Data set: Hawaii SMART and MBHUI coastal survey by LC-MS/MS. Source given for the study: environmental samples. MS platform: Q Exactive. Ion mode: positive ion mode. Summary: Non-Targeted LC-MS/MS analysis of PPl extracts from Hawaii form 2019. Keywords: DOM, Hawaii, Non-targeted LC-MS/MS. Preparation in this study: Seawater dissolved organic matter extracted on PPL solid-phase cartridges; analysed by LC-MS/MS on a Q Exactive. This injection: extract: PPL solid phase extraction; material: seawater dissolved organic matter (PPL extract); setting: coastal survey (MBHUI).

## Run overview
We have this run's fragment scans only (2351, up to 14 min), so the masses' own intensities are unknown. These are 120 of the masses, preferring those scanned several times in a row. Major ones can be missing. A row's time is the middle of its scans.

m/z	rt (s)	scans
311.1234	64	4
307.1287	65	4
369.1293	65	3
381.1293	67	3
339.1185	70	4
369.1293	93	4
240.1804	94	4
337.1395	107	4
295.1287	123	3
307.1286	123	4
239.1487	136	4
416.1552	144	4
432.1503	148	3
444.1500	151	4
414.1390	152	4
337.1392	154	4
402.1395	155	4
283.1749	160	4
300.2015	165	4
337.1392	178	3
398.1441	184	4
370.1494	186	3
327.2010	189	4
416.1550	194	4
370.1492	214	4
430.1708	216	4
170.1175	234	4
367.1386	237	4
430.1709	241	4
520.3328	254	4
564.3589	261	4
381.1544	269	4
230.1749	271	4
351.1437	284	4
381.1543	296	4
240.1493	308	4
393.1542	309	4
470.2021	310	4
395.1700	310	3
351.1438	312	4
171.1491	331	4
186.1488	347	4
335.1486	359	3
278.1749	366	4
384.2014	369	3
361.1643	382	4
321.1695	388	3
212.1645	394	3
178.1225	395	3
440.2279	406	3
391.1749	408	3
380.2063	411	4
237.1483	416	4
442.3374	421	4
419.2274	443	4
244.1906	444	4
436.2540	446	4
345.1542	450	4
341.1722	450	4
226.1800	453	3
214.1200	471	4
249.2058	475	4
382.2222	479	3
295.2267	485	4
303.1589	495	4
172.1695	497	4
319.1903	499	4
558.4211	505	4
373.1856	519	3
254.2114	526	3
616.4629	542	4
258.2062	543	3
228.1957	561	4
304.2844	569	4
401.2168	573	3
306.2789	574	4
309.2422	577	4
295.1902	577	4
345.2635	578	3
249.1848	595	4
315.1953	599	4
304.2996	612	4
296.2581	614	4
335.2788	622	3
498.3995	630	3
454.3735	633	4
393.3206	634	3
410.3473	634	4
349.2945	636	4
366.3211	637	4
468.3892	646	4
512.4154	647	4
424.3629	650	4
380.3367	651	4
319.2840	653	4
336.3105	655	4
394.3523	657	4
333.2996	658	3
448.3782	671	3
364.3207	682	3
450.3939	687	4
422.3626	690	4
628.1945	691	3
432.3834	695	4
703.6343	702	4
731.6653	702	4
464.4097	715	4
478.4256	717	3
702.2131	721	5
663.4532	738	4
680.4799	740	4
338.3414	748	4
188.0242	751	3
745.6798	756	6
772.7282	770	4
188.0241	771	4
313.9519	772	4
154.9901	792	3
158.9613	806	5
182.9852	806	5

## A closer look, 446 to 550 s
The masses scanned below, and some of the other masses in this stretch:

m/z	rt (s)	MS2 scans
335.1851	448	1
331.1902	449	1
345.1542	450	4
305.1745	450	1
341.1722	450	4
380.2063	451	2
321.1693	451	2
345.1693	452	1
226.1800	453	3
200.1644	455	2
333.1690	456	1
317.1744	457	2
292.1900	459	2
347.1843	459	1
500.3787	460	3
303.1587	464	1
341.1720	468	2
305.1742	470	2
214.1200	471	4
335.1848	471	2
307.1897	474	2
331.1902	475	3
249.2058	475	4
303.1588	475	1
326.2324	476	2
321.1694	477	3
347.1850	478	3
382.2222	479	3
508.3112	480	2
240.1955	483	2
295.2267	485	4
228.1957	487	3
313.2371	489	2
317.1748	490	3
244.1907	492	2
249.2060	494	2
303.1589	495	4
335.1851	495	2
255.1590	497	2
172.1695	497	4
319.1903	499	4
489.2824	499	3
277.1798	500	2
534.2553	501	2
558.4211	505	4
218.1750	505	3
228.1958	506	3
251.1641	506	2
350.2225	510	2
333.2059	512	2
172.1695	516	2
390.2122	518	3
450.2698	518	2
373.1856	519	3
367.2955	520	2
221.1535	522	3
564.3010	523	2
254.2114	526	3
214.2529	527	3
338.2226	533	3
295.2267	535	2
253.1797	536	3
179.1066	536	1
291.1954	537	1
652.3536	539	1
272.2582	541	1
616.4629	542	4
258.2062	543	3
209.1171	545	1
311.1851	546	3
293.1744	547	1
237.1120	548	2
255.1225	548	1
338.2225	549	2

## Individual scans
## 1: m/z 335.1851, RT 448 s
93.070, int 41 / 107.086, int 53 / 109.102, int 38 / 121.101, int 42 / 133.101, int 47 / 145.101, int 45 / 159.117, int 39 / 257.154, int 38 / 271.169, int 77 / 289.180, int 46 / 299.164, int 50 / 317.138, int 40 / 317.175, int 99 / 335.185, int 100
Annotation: Ion formula C19H27O5+; adduct and structure open.
Peak formulas, by exact mass: 335.185: C19H27O5+ (precursor) | 317.175: C19H25O4+ | 299.164: C19H23O3+ | 289.180: C18H25O3+ | 271.169: C18H23O2+ | 257.154: C17H21O2+ | 159.117: C12H15+ | 145.101: C11H13+ | 133.101: C10H13+ | 121.101: C9H13+ | 109.102: C8H13+ | 107.086: C8H11+ | 93.070: C7H9+

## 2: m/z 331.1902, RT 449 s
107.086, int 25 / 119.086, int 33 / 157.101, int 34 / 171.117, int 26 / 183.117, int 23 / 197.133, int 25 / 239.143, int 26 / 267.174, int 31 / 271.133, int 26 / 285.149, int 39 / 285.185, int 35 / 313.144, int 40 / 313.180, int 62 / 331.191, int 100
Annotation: Ion formula C20H27O4+; adduct and structure open.
Peak formulas, by exact mass: 331.191: C20H27O4+ (precursor) | 313.180: C20H25O3+ | 285.185: C19H25O2+ | 285.149: C18H21O3+ | 271.133: C17H19O3+ | 239.143: C17H19O+ | 197.133: C15H17+ | 183.117: C14H15+ | 171.117: C13H15+ | 157.101: C12H13+ | 119.086: C9H11+ | 107.086: C8H11+

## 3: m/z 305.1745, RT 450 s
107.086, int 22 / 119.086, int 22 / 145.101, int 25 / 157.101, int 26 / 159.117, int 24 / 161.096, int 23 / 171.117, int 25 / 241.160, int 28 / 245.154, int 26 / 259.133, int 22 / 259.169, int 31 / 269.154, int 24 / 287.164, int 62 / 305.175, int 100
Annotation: Ion formula C18H25O4+; adduct and structure open.
Peak formulas, by exact mass: 305.175: C18H25O4+ (precursor) | 287.164: C18H23O3+ | 269.154: C18H21O2+ | 245.154: C16H21O2+ | 241.160: C17H21O+ | 171.117: C13H15+ | 161.096: C11H13O+ | 159.117: C12H15+ | 157.101: C12H13+ | 145.101: C11H13+ | 119.086: C9H11+ | 107.086: C8H11+

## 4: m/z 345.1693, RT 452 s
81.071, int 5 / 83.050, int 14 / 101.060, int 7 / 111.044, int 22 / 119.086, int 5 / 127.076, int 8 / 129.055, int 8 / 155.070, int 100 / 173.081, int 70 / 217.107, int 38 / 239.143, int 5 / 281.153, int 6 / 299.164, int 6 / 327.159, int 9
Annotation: Ion formula C20H25O5+; adduct and structure open.
Peak formulas, by exact mass: 299.164: C19H23O3+ | 217.107: C10H17O5+ | 173.081: C8H13O4+ | 155.070: C8H11O3+ | 129.055: C6H9O3+ | 127.076: C7H11O2+ | 119.086: C9H11+ | 111.044: C6H7O2+ | 101.060: C5H9O2+ | 83.050: C5H7O+ | 81.071: C6H9+

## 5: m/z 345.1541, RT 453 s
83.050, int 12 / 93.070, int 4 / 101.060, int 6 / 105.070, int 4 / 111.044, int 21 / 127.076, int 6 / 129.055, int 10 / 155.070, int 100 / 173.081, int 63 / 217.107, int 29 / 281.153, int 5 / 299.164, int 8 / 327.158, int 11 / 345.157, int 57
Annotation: Ion formula C16H25O8+; adduct and structure open.
Peak formulas, by exact mass: 345.157: C16H25O8+ (precursor) | 217.107: C10H17O5+ | 173.081: C8H13O4+ | 155.070: C8H11O3+ | 129.055: C6H9O3+ | 127.076: C7H11O2+ | 111.044: C6H7O2+ | 105.070: C8H9+ | 101.060: C5H9O2+ | 83.050: C5H7O+

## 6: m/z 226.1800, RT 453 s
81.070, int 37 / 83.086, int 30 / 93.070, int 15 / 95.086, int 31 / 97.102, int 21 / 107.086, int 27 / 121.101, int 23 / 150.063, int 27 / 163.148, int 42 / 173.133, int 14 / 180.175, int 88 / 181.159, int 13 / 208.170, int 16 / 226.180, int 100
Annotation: Ion formula C13H24NO2+; adduct and structure open.
Ranked candidates: 13-amino-13-oxotridecanoic acid, NC(=O)CCCCCCCCCCCC(=O)O as [M+H-H2O]+ (in silico) 0.09 | azacyclotetradecane-2,14-dione, O=C1CCCCCCCCCCCC(=O)N1 as [M+H]+ 0.03 | 12-(methylamino)-12-oxododecanoic acid, CNC(=O)CCCCCCCCCCC(=O)O as [M+H-H2O]+ 0.03 | something else 0.85
Peak formulas, by exact mass: 226.180: C13H24NO2+ (precursor) | 208.170: C13H22NO+ | 181.159: C12H21O+ | 180.175: C12H22N+ | 173.133: C13H17+ | 163.148: C12H19+ | 121.101: C9H13+ | 107.086: C8H11+ | 97.102: C7H13+ | 95.086: C7H11+ | 93.070: C7H9+ | 83.086: C6H11+ | 81.070: C6H9+

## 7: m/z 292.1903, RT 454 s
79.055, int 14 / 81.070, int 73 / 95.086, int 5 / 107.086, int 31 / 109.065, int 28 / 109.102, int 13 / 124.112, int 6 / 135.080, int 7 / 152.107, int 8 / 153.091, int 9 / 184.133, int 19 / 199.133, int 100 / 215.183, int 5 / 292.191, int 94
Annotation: Ion formula C17H26NO3+; adduct and structure open.
Peak formulas, by exact mass: 292.191: C17H26NO3+ (precursor) | 199.133: C11H19O3+ | 184.133: C10H18NO2+ | 153.091: C9H13O2+ | 152.107: C9H14NO+ | 135.080: C9H11O+ | 124.112: C8H14N+ | 109.102: C8H13+ | 109.065: C7H9O+ | 107.086: C8H11+ | 95.086: C7H11+ | 81.070: C6H9+ | 79.055: C6H7+

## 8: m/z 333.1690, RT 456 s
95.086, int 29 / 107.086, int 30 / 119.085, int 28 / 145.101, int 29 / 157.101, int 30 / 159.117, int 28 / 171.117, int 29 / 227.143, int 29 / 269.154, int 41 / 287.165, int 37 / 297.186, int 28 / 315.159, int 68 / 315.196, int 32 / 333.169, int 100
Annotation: Ion formula C19H25O5+; adduct and structure open.
Peak formulas, by exact mass: 333.169: C19H25O5+ (precursor) | 315.159: C19H23O4+ | 287.165: C18H23O3+ | 269.154: C18H21O2+ | 227.143: C16H19O+ | 171.117: C13H15+ | 159.117: C12H15+ | 157.101: C12H13+ | 145.101: C11H13+ | 119.085: C9H11+ | 107.086: C8H11+ | 95.086: C7H11+

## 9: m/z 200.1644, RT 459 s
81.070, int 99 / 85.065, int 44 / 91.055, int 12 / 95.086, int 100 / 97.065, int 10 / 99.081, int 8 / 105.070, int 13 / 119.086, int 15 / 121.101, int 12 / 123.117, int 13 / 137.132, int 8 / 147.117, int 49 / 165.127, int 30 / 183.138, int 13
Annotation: Ion formula C11H22NO2+; adduct and structure open.
Peak formulas, by exact mass: 183.138: C11H19O2+ | 165.127: C11H17O+ | 147.117: C11H15+ | 137.132: C10H17+ | 123.117: C9H15+ | 121.101: C9H13+ | 119.086: C9H11+ | 105.070: C8H9+ | 99.081: C6H11O+ | 97.065: C6H9O+ | 95.086: C7H11+ | 91.055: C7H7+ | 85.065: C5H9O+ | 81.070: C6H9+

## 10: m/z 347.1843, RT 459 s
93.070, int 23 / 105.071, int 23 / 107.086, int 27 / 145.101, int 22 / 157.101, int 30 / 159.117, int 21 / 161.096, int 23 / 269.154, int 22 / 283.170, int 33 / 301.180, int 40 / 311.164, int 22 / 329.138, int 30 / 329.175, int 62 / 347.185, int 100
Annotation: Ion formula C20H27O5+; adduct and structure open.
Peak formulas, by exact mass: 347.185: C20H27O5+ (precursor) | 329.175: C20H25O4+ | 301.180: C19H25O3+ | 283.170: C19H23O2+ | 269.154: C18H21O2+ | 161.096: C11H13O+ | 159.117: C12H15+ | 157.101: C12H13+ | 145.101: C11H13+ | 107.086: C8H11+ | 105.071: C8H9+ | 93.070: C7H9+

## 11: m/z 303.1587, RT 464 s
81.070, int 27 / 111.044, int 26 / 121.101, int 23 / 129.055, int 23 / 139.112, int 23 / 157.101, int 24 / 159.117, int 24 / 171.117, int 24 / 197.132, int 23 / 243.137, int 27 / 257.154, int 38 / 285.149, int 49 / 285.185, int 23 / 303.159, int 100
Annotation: Ion formula C18H23O4+; adduct and structure open.
Peak formulas, by exact mass: 303.159: C18H23O4+ (precursor) | 285.149: C18H21O3+ | 257.154: C17H21O2+ | 197.132: C15H17+ | 171.117: C13H15+ | 159.117: C12H15+ | 157.101: C12H13+ | 139.112: C9H15O+ | 129.055: C6H9O3+ | 121.101: C9H13+ | 111.044: C6H7O2+ | 81.070: C6H9+

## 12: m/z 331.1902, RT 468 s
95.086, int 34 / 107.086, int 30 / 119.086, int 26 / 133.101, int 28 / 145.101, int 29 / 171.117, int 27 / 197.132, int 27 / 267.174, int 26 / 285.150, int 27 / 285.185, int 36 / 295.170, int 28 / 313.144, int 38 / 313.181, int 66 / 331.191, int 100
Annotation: Ion formula C20H27O4+; adduct and structure open.
Peak formulas, by exact mass: 331.191: C20H27O4+ (precursor) | 313.181: C20H25O3+ | 295.170: C20H23O2+ | 285.185: C19H25O2+ | 285.150: C18H21O3+ | 267.174: C19H23O+ | 197.132: C15H17+ | 171.117: C13H15+ | 145.101: C11H13+ | 133.101: C10H13+ | 119.086: C9H11+ | 107.086: C8H11+ | 95.086: C7H11+

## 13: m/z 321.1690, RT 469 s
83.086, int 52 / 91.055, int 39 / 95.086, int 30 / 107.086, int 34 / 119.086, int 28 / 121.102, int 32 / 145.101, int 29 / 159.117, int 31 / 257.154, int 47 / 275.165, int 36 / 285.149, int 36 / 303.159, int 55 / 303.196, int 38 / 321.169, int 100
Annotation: Likely formula C18H24O5 ([M+H]+, ion C18H25O5+).
Peak formulas, by exact mass: 321.169: C18H25O5+ (precursor) | 303.159: C18H23O4+ | 285.149: C18H21O3+ | 275.165: C17H23O3+ | 257.154: C17H21O2+ | 159.117: C12H15+ | 145.101: C11H13+ | 121.102: C9H13+ | 119.086: C9H11+ | 107.086: C8H11+ | 95.086: C7H11+ | 91.055: C7H7+ | 83.086: C6H11+

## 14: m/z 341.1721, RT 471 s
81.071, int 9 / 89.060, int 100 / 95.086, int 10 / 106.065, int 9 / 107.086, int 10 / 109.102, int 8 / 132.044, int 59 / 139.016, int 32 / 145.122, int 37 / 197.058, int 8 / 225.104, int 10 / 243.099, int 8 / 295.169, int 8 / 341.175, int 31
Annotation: Ion formula C19H26NaO4+; adduct and structure open. This ion alone may not settle the call.
Peak formulas, by exact mass: 341.175: C19H26NaO4+ (precursor) | 295.169: C18H24NaO2+ | 243.099: C13H16NaO3+ | 197.058: C11H10NaO2+ | 145.122: C8H17O2+ | 109.102: C8H13+ | 107.086: C8H11+ | 95.086: C7H11+ | 81.071: C6H9+

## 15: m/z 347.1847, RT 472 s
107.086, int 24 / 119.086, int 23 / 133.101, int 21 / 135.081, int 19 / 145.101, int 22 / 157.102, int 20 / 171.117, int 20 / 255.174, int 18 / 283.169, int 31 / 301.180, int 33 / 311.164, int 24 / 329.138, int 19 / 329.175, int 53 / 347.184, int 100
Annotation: Ion formula C20H27O5+; adduct and structure open.
Peak formulas, by exact mass: 347.184: C20H27O5+ (precursor) | 329.175: C20H25O4+ | 283.169: C19H23O2+ | 255.174: C18H23O+ | 171.117: C13H15+ | 157.102: C12H13+ | 145.101: C11H13+ | 135.081: C9H11O+ | 133.101: C10H13+ | 119.086: C9H11+ | 107.086: C8H11+

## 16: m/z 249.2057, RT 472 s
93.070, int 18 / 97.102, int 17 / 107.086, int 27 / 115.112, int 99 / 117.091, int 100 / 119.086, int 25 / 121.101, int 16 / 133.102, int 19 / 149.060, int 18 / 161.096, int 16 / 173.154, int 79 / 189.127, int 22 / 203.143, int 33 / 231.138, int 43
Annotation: Likely formula C13H28O4 ([M+H]+, ion C13H29O4+). Likely class: Organooxygen compounds.
Peak formulas, by exact mass: 173.154: C10H21O2+ | 133.102: C10H13+ | 121.101: C9H13+ | 119.086: C9H11+ | 117.091: C6H13O2+ | 115.112: C7H15O+ | 107.086: C8H11+ | 97.102: C7H13+ | 93.070: C7H9+

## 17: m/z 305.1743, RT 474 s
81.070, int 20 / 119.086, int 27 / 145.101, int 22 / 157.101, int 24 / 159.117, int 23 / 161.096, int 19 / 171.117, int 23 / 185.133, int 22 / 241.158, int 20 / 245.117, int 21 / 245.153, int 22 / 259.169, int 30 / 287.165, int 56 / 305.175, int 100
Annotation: Ion formula C18H25O4+; adduct and structure open.
Peak formulas, by exact mass: 305.175: C18H25O4+ (precursor) | 287.165: C18H23O3+ | 259.169: C17H23O2+ | 245.117: C15H17O3+ | 185.133: C14H17+ | 171.117: C13H15+ | 161.096: C11H13O+ | 159.117: C12H15+ | 157.101: C12H13+ | 145.101: C11H13+ | 119.086: C9H11+ | 81.070: C6H9+

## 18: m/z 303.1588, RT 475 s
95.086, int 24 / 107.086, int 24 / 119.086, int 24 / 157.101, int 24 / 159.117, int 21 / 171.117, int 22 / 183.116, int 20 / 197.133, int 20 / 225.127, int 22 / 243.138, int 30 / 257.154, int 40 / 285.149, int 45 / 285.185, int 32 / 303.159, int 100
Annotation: Comes out with scan 13, and the two masses fit one molecule, C18H24O5, as [M+H]+ there and [M+H-H2O]+ here. So this ion is probably C18H23O4+.
Peak formulas, by exact mass: 303.159: C18H23O4+ (precursor) | 285.149: C18H21O3+ | 257.154: C17H21O2+ | 243.138: C16H19O2+ | 225.127: C16H17O+ | 197.133: C15H17+ | 171.117: C13H15+ | 159.117: C12H15+ | 157.101: C12H13+ | 119.086: C9H11+ | 107.086: C8H11+ | 95.086: C7H11+

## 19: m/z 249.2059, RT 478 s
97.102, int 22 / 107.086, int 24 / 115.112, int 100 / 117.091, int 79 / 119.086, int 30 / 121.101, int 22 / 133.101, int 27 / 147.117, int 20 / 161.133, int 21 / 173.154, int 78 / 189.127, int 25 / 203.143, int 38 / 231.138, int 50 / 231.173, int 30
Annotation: Likely formula C13H28O4 ([M+H]+, ion C13H29O4+). Likely class: Organooxygen compounds.
Peak formulas, by exact mass: 173.154: C10H21O2+ | 161.133: C12H17+ | 147.117: C11H15+ | 133.101: C10H13+ | 121.101: C9H13+ | 119.086: C9H11+ | 117.091: C6H13O2+ | 115.112: C7H15O+ | 107.086: C8H11+ | 97.102: C7H13+

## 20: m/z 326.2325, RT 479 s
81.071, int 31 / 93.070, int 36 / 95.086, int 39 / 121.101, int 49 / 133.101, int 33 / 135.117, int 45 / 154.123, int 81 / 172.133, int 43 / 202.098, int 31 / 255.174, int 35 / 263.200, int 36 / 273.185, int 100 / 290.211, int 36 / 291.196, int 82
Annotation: Ion formula C18H32NO4+; adduct and structure open.
Peak formulas, by exact mass: 291.196: C18H27O3+ | 273.185: C18H25O2+ | 255.174: C18H23O+ | 172.133: C9H18NO2+ | 154.123: C9H16NO+ | 135.117: C10H15+ | 133.101: C10H13+ | 121.101: C9H13+ | 95.086: C7H11+ | 93.070: C7H9+ | 81.071: C6H9+

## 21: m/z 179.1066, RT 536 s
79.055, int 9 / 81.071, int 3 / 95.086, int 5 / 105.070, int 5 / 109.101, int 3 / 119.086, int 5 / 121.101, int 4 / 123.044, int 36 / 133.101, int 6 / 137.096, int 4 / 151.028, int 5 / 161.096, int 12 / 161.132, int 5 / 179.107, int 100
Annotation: Likely formula C11H14O2 ([M+H]+, ion C11H15O2+).
Peak formulas, by exact mass: 179.107: C11H15O2+ (precursor) | 161.096: C11H13O+ | 137.096: C9H13O+ | 133.101: C10H13+ | 123.044: C7H7O2+ | 121.101: C9H13+ | 119.086: C9H11+ | 109.101: C8H13+ | 105.070: C8H9+ | 95.086: C7H11+ | 81.071: C6H9+ | 79.055: C6H7+

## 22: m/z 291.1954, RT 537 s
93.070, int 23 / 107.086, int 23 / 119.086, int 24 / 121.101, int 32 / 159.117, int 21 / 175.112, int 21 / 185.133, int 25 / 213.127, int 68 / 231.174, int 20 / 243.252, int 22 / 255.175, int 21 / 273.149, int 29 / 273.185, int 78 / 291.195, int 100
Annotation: Ion formula C18H27O3+; adduct and structure open.
Peak formulas, by exact mass: 291.195: C18H27O3+ (precursor) | 273.185: C18H25O2+ | 255.175: C18H23O+ | 213.127: C15H17O+ | 185.133: C14H17+ | 175.112: C12H15O+ | 159.117: C12H15+ | 121.101: C9H13+ | 119.086: C9H11+ | 107.086: C8H11+ | 93.070: C7H9+

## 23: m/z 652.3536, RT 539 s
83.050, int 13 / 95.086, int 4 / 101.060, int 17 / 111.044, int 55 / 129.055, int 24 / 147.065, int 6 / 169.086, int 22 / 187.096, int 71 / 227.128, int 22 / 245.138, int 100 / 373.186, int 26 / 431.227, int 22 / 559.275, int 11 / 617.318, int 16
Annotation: Likely formula C30H50O14 ([M+NH4]+, ion C30H54NO14+). Likely class: Carboxylic acids and derivatives.
Peak formulas, by exact mass: 617.318: C30H49O13+ | 559.275: C27H43O12+ | 373.186: C18H29O8+ | 245.138: C12H21O5+ | 227.128: C12H19O4+ | 187.096: C9H15O4+ | 169.086: C9H13O3+ | 147.065: C6H11O4+ | 129.055: C6H9O3+ | 111.044: C6H7O2+ | 101.060: C5H9O2+ | 95.086: C7H11+ | 83.050: C5H7O+

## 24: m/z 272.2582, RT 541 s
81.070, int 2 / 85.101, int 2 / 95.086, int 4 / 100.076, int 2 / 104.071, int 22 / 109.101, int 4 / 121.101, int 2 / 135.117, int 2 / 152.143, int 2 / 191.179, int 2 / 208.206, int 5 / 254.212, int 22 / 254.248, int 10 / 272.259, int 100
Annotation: Ion formula C16H34NO2+; adduct and structure open.
Peak formulas, by exact mass: 272.259: C16H34NO2+ (precursor) | 254.248: C16H32NO+ | 208.206: C14H26N+ | 191.179: C14H23+ | 135.117: C10H15+ | 121.101: C9H13+ | 109.101: C8H13+ | 104.071: C4H10NO2+ | 100.076: C5H10NO+ | 95.086: C7H11+ | 85.101: C6H13+ | 81.070: C6H9+

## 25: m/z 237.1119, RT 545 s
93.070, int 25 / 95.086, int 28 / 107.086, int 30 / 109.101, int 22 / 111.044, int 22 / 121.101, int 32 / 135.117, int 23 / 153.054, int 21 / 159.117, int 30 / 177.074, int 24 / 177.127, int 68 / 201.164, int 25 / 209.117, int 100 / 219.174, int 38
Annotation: Ion formula C13H17O4+; adduct and structure open.
Peak formulas, by exact mass: 209.117: C12H17O3+ | 159.117: C12H15+ | 153.054: C8H9O3+ | 135.117: C10H15+ | 121.101: C9H13+ | 111.044: C6H7O2+ | 109.101: C8H13+ | 107.086: C8H11+ | 95.086: C7H11+ | 93.070: C7H9+

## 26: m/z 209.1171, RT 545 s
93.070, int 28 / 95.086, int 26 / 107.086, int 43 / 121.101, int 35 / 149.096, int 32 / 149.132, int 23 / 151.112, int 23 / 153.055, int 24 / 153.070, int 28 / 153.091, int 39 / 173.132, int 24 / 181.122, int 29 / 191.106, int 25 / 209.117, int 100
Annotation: Ion formula C12H17O3+; adduct and structure open.
Peak formulas, by exact mass: 209.117: C12H17O3+ (precursor) | 191.106: C12H15O2+ | 181.122: C11H17O2+ | 153.091: C9H13O2+ | 153.055: C8H9O3+ | 151.112: C10H15O+ | 149.096: C10H13O+ | 121.101: C9H13+ | 107.086: C8H11+ | 95.086: C7H11+ | 93.070: C7H9+

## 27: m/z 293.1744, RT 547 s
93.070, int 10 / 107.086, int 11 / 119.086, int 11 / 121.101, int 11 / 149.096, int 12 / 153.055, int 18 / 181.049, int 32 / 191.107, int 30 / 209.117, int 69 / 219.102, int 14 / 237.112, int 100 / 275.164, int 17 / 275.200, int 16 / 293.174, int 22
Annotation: Ion formula C17H25O4+; adduct and structure open.
Peak formulas, by exact mass: 293.174: C17H25O4+ (precursor) | 275.164: C17H23O3+ | 237.112: C13H17O4+ | 219.102: C13H15O3+ | 209.117: C12H17O3+ | 191.107: C12H15O2+ | 181.049: C9H9O4+ | 153.055: C8H9O3+ | 149.096: C10H13O+ | 121.101: C9H13+ | 119.086: C9H11+ | 107.086: C8H11+ | 93.070: C7H9+

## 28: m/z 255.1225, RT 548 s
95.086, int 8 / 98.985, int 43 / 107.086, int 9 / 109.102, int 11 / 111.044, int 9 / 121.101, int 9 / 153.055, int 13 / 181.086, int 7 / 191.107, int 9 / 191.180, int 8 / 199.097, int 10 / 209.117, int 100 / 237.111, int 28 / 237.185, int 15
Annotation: Likely formula C13H18O5 ([M+H]+, ion C13H19O5+).
Peak formulas, by exact mass: 209.117: C12H17O3+ | 199.097: C10H15O4+ | 191.107: C12H15O2+ | 181.086: C10H13O3+ | 153.055: C8H9O3+ | 121.101: C9H13+ | 111.044: C6H7O2+ | 109.102: C8H13+ | 107.086: C8H11+ | 95.086: C7H11+

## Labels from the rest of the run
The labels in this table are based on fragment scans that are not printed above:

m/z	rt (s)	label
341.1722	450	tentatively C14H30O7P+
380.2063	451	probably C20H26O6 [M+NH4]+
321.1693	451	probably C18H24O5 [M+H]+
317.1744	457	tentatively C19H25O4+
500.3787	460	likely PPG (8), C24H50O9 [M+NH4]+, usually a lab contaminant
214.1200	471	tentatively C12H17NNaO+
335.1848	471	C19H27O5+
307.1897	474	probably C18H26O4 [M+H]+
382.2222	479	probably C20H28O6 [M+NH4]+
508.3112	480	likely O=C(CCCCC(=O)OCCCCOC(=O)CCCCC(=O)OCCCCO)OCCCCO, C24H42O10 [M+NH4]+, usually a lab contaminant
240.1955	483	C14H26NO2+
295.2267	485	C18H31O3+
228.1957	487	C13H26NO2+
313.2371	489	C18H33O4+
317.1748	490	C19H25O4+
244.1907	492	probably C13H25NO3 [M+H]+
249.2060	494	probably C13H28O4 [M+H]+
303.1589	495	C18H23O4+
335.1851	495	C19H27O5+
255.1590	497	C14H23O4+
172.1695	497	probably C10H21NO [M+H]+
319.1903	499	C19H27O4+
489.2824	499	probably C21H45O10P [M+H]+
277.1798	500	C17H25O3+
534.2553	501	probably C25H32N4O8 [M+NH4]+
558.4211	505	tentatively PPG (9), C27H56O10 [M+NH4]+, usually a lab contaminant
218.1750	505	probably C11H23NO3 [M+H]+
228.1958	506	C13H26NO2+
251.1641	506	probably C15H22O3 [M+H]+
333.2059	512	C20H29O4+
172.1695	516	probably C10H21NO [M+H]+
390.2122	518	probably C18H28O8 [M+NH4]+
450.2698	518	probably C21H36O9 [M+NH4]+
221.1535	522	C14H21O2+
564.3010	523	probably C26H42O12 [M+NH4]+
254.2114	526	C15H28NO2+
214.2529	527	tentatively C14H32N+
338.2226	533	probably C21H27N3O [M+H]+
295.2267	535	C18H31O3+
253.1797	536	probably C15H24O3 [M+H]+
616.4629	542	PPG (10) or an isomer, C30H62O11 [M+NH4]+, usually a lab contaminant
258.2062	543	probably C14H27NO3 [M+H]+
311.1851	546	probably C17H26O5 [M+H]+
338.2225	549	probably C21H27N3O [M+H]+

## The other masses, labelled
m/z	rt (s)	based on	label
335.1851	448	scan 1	C19H27O5+
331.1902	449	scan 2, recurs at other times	C20H27O4+ (perhaps background, or a peak's tail)
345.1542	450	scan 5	C16H25O8+
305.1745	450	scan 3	C18H25O4+
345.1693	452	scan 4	C20H25O5+
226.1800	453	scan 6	C13H24NO2+
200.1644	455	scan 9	C11H22NO2+
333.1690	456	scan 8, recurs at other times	C19H25O5+ (perhaps background, or a peak's tail)
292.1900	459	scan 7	C17H26NO3+
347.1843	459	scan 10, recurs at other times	C20H27O5+ (perhaps background, or a peak's tail)
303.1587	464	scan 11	C18H23O4+
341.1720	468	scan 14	probably C19H26NaO4+
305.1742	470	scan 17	C18H25O4+
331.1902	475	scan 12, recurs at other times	C20H27O4+ (perhaps background, or a peak's tail)
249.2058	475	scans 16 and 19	probably C13H28O4 [M+H]+
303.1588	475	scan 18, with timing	probably [M+H-H2O]+ of the molecule that gives 321.1694 (C18H24O5)
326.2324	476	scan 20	C18H32NO4+
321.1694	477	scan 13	probably C18H24O5 [M+H]+
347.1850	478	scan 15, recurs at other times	C20H27O5+ (perhaps background, or a peak's tail)
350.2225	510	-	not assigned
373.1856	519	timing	probably [M+H]+ of the molecule that gives 390.2122 (C18H28O8)
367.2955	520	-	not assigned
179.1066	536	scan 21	probably C11H14O2 [M+H]+
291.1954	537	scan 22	C18H27O3+
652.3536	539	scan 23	probably C30H50O14 [M+NH4]+
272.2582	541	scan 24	C16H34NO2+
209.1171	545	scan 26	C12H17O3+
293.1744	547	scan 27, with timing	probably [M+H-H2O]+ of the molecule that gives 311.1851 (C17H26O5)
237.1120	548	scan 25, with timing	probably [M+H-H2O]+ of the molecule that gives 255.1225 (C13H18O5)
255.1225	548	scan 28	probably C13H18O5 [M+H]+

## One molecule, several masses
- At 477 s, 2 masses probably come from one molecule, C18H24O5: 321.1694 [M+H]+ and 303.1588 [M+H-H2O]+.
- At 518 s, 2 masses probably come from one molecule, C18H28O8: 390.2122 [M+NH4]+ and 373.1856 [M+H]+.
- At 546 s, 2 masses probably come from one molecule, C17H26O5: 311.1851 [M+H]+ and 293.1744 [M+H-H2O]+.
- At 548 s, 2 masses probably come from one molecule, C13H18O5: 255.1225 [M+H]+ and 237.1120 [M+H-H2O]+.